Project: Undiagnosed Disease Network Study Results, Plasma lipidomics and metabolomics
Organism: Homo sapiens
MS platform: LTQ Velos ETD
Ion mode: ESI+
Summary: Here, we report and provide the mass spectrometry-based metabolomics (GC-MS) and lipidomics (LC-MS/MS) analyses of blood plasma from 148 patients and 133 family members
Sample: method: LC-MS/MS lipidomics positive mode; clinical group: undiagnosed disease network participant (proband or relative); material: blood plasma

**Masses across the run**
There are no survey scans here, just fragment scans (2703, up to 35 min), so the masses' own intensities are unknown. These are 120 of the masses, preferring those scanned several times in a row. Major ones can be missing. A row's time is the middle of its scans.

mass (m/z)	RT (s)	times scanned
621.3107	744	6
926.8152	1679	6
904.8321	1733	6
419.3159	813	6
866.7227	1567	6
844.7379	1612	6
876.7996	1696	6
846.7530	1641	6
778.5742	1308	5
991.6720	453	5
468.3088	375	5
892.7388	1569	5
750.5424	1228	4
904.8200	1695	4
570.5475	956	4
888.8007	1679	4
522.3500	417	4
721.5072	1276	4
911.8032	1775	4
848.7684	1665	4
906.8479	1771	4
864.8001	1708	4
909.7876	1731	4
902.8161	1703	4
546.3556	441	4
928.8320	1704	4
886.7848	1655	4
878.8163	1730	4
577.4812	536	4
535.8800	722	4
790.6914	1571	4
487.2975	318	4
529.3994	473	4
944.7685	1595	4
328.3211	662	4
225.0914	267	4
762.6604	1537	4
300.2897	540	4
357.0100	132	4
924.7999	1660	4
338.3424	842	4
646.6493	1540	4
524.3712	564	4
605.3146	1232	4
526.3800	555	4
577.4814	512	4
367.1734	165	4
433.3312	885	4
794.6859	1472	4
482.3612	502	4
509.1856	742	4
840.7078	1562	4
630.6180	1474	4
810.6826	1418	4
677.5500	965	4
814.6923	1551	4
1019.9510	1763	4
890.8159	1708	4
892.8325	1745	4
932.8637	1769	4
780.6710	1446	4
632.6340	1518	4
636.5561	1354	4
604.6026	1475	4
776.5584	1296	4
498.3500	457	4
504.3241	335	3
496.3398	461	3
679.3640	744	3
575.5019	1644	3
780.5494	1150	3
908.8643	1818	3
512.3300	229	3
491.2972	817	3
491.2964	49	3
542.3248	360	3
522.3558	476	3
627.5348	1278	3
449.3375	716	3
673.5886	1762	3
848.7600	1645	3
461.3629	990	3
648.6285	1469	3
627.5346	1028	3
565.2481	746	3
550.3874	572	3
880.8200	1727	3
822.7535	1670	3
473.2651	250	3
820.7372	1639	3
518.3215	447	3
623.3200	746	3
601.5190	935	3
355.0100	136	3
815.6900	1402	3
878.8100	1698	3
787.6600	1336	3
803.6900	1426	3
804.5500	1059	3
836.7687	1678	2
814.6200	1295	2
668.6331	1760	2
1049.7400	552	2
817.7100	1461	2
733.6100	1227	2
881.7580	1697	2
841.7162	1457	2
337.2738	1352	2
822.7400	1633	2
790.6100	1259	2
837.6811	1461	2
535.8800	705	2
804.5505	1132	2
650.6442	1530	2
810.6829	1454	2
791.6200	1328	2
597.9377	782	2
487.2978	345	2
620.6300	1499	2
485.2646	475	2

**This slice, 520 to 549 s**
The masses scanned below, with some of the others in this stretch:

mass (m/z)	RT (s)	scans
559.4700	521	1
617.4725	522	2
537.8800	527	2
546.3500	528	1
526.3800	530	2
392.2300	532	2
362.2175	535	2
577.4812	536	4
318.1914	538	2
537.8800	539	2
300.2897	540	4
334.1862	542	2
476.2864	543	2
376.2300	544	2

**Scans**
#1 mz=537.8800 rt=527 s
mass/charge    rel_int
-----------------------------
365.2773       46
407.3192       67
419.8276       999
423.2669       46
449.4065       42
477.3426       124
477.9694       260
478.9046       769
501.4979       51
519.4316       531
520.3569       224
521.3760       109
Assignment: Likely inorganic or metal-containing ion. A better scan would help confirm this. Confidence 0.78.

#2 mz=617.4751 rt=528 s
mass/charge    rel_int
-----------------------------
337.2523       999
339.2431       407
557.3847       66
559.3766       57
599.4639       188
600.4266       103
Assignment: Ion formula probably C36H66NaO6+. A better scan would help confirm this. Confidence 0.84.
Peak assignments: m/z 599.4639 C36H64NaO5+ loss of H2O; m/z 337.2523 C24H33O+

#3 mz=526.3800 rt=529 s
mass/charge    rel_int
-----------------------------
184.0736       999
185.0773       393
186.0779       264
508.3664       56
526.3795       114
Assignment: Composition C26H55NO7P+; not identified further. Confidence 0.95. Likely class: Glycerophospholipids. The selected precursor is its M+2 isotope peak.

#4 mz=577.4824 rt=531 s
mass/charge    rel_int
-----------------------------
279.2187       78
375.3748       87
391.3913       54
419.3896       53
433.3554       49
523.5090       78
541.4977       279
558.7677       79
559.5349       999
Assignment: Composition C36H65O5+; not identified further. A better scan would help confirm this. Some main peaks are unassigned, so the spectrum may be mixed.

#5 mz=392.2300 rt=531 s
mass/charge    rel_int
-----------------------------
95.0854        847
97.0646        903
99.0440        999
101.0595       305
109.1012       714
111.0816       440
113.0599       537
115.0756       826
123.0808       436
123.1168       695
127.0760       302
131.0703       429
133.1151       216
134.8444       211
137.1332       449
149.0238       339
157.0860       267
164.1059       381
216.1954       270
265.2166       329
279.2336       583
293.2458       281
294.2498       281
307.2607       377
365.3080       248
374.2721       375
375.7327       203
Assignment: Ion formula probably C18H34NO8+. A better scan would help confirm this. Confidence 0.66.
Peak assignments: m/z 265.2166 C17H29O2+; m/z 216.1954 C12H26NO2+; m/z 157.0860 C8H13O3+; m/z 149.0238 C8H5O3+; m/z 137.1332 C10H17+; m/z 131.0703 C6H11O3+; m/z 127.0760 C7H11O2+; m/z 123.1168 C9H15+; m/z 123.0808 C8H11O+; m/z 115.0756 C6H11O2+; m/z 113.0599 C6H9O2+; m/z 109.1012 C8H13+; m/z 101.0595 C5H9O2+; m/z 99.0440 C5H7O2+; m/z 97.0646 C6H9O+; m/z 95.0854 C7H11+

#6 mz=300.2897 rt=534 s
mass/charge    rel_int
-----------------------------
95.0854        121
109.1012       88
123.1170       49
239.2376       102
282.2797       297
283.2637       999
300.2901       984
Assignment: Likely Palmitoylethanolamide, CCCCCCCCCCCCCCCC(=O)NCCO or a close isomer (C18H37NO2, [M+H]+). Confidence 0.74. Likely class: Organonitrogen compounds.
Peak assignments: m/z 300.2901 precursor; m/z 283.2637 C18H35O2+ loss of NH3; m/z 282.2797 C18H36NO+ loss of H2O; m/z 239.2376 C16H31O+ loss of C2H7NO; m/z 123.1170 C9H15+; m/z 109.1012 C8H13+; m/z 95.0854 C7H11+

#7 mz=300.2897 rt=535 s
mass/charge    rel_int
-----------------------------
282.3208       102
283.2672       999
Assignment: Composition C18H38NO2+; not identified further.

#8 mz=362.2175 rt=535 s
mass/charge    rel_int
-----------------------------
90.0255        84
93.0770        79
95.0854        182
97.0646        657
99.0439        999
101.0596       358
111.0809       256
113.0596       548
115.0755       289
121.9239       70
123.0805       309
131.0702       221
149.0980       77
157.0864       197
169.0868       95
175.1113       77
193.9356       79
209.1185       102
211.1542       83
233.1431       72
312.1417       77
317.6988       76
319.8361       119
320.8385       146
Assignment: Ion C17H32NO7+, likely [M+NH4]+ of C17H28O7; structure open. Confidence 0.77.
Peak assignments: m/z 175.1113 C12H15O+; m/z 169.0868 C9H13O3+; m/z 157.0864 C8H13O3+; m/z 131.0702 C6H11O3+; m/z 123.0805 C8H11O+; m/z 115.0755 C6H11O2+; m/z 113.0596 C6H9O2+; m/z 111.0809 C7H11O+; m/z 101.0596 C5H9O2+; m/z 99.0439 C5H7O2+; m/z 97.0646 C6H9O+; m/z 95.0854 C7H11+

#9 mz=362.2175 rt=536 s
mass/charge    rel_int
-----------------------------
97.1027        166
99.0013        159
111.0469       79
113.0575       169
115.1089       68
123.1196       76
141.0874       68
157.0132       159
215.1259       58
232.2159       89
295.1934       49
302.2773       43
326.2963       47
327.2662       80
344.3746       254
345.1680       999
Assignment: Composition C17H32NO7+; not identified further. A better scan would help confirm this.

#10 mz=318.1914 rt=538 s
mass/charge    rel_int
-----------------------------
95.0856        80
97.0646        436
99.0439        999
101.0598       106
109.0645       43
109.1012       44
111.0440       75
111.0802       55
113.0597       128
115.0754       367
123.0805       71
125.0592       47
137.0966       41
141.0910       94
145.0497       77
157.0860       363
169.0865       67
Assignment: Ion C15H28NO6+, likely [M+NH4]+ of C15H24O6; structure open. Confidence 0.87.
Peak assignments: m/z 169.0865 C9H13O3+; m/z 157.0860 C8H13O3+; m/z 145.0497 C6H9O4+; m/z 141.0910 C8H13O2+; m/z 137.0966 C9H13O+; m/z 125.0592 C7H9O2+; m/z 123.0805 C8H11O+; m/z 115.0754 C6H11O2+; m/z 113.0597 C6H9O2+; m/z 111.0802 C7H11O+; m/z 111.0440 C6H7O2+; m/z 109.1012 C8H13+; m/z 109.0645 C7H9O+; m/z 101.0598 C5H9O2+; m/z 99.0439 C5H7O2+; m/z 97.0646 C6H9O+; m/z 95.0856 C7H11+
Chance of each structure for C15H24O6 [M+NH4]+: CC=COC1C(C2COC(C)(C)O2)OC2OC(C)(C)OC21 (11%); not listed (89%)

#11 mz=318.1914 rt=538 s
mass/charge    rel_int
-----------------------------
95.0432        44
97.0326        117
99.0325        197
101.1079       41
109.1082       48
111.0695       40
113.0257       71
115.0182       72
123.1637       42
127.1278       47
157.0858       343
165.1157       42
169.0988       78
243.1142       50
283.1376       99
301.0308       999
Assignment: Composition C15H28NO6+; not identified further. A better scan would help confirm this. Some main peaks are unassigned, so the spectrum may be mixed.

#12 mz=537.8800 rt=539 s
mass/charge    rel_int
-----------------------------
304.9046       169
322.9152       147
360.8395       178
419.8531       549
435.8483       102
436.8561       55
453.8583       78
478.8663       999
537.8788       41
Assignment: Likely inorganic or metal-containing ion. Confidence 0.80.

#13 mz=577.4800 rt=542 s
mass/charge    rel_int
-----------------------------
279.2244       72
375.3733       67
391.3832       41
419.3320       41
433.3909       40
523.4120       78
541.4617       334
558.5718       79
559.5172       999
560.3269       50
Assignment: Composition C36H65O5+; not identified further. A better scan would help confirm this.

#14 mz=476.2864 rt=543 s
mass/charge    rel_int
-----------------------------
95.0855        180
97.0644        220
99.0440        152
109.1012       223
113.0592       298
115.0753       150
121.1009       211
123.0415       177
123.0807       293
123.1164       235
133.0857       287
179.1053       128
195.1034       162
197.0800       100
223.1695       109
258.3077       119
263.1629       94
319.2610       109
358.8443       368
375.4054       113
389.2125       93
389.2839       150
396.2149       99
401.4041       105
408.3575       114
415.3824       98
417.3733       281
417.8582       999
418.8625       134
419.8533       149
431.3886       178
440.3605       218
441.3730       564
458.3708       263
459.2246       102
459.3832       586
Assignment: Low-mass fragments fit 123.1164 C9H15+, 123.0807 C8H11O+, 121.1009 C9H13+, 109.1012 C8H13+, 95.0855 C7H11+.

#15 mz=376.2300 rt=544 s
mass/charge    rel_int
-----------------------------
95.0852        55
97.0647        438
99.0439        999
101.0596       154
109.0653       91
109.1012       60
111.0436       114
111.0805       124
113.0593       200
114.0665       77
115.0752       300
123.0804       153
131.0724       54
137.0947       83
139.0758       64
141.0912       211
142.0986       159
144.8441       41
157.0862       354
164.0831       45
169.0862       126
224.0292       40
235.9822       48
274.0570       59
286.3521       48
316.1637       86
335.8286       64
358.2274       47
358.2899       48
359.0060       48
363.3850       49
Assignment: Formula candidates: C16H35NNaO7+ 0.80. The first would be C16H35NO7 as [M+Na]+. If C16H35NNaO7+: fragments: 169.0862 C9H13O3+, 157.0862 C8H13O3+, 141.0912 C8H13O2+, 139.0758 C8H11O2+, 137.0947 C7H14NaO+, 123.0804 C8H11O+, 115.0752 C6H11O2+, 113.0593 C6H9O2+, 111.0805 C7H11O+, 111.0436 C6H7O2+, 109.1012 C8H13+, 109.0653 C7H9O+, 101.0596 C5H9O2+, 99.0439 C5H7O2+, 97.0647 C6H9O+, 95.0852 C7H11+.

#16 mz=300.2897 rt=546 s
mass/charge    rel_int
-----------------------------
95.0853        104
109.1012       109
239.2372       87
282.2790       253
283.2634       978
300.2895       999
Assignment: Likely Palmitoylethanolamide, CCCCCCCCCCCCCCCC(=O)NCCO or a close isomer (C18H37NO2, [M+H]+). Confidence 0.74. Likely class: Organonitrogen compounds.
Peak assignments: m/z 300.2895 precursor; m/z 283.2634 C18H35O2+ loss of NH3; m/z 282.2790 C18H36NO+ loss of H2O; m/z 239.2372 C16H31O+ loss of C2H7NO; m/z 109.1012 C8H13+; m/z 95.0853 C7H11+

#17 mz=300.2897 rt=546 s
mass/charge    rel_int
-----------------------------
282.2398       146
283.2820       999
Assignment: Composition C18H38NO2+; not identified further. Some main peaks are unassigned, so the spectrum may be mixed.

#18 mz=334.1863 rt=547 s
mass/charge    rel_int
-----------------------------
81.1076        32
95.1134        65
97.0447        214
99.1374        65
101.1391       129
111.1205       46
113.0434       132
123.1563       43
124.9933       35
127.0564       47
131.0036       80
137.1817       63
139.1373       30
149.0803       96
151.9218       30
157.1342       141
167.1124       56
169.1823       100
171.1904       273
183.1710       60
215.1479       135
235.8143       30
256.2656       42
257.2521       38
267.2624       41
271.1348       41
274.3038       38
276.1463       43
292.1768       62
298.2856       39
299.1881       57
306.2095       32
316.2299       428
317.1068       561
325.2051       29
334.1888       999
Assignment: Losses from the precursor: C2H2O to 292.1768. Low-mass fragments fit 157.1342 C8H17N2O+.

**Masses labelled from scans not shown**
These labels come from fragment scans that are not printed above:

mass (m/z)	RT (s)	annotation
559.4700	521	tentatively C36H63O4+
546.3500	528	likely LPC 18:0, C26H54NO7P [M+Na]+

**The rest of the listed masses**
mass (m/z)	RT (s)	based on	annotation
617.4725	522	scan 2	tentatively C36H66NaO6+
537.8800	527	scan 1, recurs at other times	probably an inorganic or metal-containing ion (perhaps background, or a peak's tail)
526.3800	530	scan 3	perhaps an isotope peak of C26H55NO7P+
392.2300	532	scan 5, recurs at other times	tentatively C18H34NO8+ (perhaps background, or a peak's tail)
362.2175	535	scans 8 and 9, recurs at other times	probably C17H28O7 [M+NH4]+ (perhaps background, or a peak's tail)
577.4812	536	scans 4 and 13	probably C36H65O5+ (the spectrum may be mixed)
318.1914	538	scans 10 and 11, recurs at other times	probably C15H24O6 [M+NH4]+ (perhaps background, or a peak's tail)
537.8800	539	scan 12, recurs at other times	probably an inorganic or metal-containing ion (perhaps background, or a peak's tail)
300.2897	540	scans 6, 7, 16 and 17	likely Palmitoylethanolamide or an isomer, C18H37NO2 [M+H]+
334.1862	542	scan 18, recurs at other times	unknown (perhaps background, or a peak's tail)
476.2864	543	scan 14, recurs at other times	unknown (perhaps background, or a peak's tail)
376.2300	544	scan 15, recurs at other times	unknown (perhaps background, or a peak's tail)